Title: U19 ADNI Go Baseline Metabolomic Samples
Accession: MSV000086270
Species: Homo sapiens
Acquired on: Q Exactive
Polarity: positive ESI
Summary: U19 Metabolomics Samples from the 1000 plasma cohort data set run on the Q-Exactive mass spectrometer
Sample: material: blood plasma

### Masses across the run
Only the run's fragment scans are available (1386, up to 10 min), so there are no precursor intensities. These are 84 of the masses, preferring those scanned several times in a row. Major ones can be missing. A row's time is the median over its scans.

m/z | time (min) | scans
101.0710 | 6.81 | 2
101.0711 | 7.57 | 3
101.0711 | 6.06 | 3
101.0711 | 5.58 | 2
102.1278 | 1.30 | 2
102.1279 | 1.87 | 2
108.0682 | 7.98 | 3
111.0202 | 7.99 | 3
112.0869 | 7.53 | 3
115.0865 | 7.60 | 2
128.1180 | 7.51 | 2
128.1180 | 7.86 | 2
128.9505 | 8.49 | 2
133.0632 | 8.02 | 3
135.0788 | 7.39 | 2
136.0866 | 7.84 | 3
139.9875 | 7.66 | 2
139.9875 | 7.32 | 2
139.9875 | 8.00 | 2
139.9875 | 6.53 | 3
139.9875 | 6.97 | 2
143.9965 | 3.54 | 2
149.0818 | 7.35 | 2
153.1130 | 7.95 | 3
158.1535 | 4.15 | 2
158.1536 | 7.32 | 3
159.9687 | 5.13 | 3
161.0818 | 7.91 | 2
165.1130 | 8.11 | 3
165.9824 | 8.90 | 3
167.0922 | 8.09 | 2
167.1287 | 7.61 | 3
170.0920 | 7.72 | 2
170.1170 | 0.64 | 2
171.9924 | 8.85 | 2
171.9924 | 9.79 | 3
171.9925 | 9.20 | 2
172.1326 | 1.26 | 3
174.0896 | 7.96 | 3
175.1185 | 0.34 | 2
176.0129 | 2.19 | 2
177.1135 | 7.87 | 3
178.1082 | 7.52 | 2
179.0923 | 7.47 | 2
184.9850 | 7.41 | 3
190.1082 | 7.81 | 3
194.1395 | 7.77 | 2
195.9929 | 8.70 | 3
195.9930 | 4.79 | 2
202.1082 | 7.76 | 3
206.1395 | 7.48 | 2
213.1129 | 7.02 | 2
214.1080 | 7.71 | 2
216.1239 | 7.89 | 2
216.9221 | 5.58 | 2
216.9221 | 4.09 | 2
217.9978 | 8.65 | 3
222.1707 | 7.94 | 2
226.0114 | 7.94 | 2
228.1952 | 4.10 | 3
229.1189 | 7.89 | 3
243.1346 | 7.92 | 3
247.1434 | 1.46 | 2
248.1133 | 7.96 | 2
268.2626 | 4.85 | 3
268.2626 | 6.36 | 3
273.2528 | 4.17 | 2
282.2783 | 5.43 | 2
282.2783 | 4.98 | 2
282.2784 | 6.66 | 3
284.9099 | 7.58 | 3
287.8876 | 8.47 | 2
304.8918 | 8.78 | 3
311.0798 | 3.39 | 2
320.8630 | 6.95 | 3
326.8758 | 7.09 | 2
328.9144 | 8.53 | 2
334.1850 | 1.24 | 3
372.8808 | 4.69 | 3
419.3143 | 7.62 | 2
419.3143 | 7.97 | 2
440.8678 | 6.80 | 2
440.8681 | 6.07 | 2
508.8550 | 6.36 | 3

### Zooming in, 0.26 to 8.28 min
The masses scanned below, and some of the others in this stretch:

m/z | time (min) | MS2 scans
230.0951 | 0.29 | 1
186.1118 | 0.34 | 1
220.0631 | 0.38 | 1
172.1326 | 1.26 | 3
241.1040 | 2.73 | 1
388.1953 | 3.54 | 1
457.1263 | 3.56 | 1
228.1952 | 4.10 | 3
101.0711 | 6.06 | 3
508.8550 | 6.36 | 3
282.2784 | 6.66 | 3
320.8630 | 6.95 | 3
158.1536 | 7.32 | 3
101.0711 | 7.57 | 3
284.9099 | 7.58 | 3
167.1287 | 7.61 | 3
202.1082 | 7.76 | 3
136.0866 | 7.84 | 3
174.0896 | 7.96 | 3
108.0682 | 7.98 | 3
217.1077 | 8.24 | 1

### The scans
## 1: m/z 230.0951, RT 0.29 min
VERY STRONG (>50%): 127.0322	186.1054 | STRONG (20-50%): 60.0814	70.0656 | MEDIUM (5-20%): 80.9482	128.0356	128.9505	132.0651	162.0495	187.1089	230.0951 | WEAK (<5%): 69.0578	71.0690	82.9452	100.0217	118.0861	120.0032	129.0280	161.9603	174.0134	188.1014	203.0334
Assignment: Ion formula C9H16N3O2S+; adduct and structure open. Class: Carboxylic acids and derivatives.
Peaks:
60.0814: C3H10N+
70.0656: C4H8N+
118.0861: C5H12NO2+
127.0322: C5H7N2S+
186.1054: C8H16N3S+ (loss of CO2)
230.0951: C9H16N3O2S+ precursor

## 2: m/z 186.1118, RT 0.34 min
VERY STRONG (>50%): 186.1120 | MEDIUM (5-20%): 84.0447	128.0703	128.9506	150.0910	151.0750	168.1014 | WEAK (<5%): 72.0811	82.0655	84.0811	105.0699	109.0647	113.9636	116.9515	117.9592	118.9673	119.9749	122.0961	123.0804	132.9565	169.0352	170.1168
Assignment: Ion formula C9H16NO3+; adduct and structure open.
Peaks:
72.0811: C4H10N+
82.0655: C5H8N+
84.0447: C4H6NO+
84.0811: C5H10N+
105.0699: C8H9+
109.0647: C7H9O+ (loss of C2H7NO2)
122.0961: C8H12N+ (loss of CH2O2 + H2O)
123.0804: C8H11O+ (loss of CH5NO2)
128.0703: C6H10NO2+ (loss of C3H6O)
150.0910: C9H12NO+ (loss of 2 H2O)
151.0750: C9H11O2+ (loss of H2O + NH3)
168.1014: C9H14NO2+ (loss of H2O)
186.1120: C9H16NO3+ precursor

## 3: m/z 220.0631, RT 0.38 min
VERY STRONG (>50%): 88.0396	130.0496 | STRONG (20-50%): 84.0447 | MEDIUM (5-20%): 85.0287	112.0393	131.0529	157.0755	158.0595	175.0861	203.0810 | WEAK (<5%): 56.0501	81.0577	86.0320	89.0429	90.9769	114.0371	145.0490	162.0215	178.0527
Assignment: C8H14NO4S+; most likely C8H13NO4S as [M+H]+. No structure assigned. Class: Carboxylic acids and derivatives.
Possible structures for C8H13NO4S [M+H]+ (probability):
N-acetyl-S-(1Z)-propenyl-cysteine-sulfoxide, CC=CS(=O)CC(NC(C)=O)C(=O)O: 0.19
something else: 0.81
Peaks:
56.0501: C3H6N+
84.0447: C4H6NO+
85.0287: C4H5O2+
88.0396: C3H6NO2+
112.0393: C5H6NO2+
130.0496: C5H8NO3+ (loss of C3H6OS)
145.0490: C6H9O4+ (loss of C2H5NS)

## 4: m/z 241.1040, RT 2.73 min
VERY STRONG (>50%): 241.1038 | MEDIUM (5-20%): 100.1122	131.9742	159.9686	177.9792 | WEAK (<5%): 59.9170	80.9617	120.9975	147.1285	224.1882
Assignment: Ion formula C10H18NaO5+; adduct and structure open. This ion alone may not settle the call.

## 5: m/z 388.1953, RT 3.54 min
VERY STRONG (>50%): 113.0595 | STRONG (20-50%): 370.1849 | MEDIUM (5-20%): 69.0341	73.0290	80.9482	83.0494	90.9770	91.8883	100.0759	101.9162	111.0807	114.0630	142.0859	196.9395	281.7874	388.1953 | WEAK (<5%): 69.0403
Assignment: Tentative composition C18H30NO8+.
Peaks:
69.0341: C4H5O+
73.0290: C3H5O2+
83.0494: C5H7O+
111.0807: C7H11O+
113.0595: C6H9O2+
370.1849: C18H28NO7+ (loss of H2O)
388.1953: C18H30NO8+ precursor

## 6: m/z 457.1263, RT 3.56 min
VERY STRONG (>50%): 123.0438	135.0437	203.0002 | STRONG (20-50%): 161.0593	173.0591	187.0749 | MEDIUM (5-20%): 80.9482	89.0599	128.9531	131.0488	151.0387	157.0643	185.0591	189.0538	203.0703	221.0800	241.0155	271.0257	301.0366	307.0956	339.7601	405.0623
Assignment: Ranked ion formulas (unconfirmed): C19H25N2O9S+ 0.66. If right, neutral C19H24N2O9S, [M+H]+. Assuming C19H25N2O9S+: fragments: 307.0956 C11H19N2O6S+, 301.0366 C12H13O7S+, 221.0800 C12H13O4+, 203.0703 C12H11O3+, 203.0002 C7H7O5S+, 189.0538 C11H9O3+, 187.0749 C12H11O2+, 173.0591 C11H9O2+, 161.0593 C10H9O2+, 157.0643 C11H9O+, 151.0387 C8H7O3+, 135.0437 C8H7O2+, 131.0488 C9H7O+, 123.0438 C7H7O2+, 89.0599 C4H9O2+.

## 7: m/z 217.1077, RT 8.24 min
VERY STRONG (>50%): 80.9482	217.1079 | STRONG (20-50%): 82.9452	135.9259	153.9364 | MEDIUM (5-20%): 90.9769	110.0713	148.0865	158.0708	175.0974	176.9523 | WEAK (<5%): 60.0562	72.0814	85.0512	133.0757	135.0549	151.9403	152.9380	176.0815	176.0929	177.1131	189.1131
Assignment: Tentative composition C11H13N4O+. This ion alone may not settle the call. Some main peaks are unassigned, so the spectrum may be mixed.

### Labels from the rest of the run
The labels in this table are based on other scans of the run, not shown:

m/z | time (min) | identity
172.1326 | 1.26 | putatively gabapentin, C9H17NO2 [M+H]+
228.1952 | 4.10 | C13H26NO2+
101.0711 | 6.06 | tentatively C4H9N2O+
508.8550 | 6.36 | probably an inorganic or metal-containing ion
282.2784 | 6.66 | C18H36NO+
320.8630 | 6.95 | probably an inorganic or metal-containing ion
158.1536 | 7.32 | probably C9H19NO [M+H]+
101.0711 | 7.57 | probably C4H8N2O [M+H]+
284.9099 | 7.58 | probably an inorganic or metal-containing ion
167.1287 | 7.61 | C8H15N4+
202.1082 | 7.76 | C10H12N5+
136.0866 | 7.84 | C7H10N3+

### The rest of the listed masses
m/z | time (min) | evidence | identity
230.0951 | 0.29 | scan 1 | C9H16N3O2S+
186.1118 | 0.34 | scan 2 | C9H16NO3+
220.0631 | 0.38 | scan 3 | probably C8H13NO4S [M+H]+
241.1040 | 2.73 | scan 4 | probably C10H18NaO5+
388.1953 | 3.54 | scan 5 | tentatively C18H30NO8+
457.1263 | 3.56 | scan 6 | unknown
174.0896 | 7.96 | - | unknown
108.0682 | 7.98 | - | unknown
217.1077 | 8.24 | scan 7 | tentatively C11H13N4O+ (the spectrum may be mixed)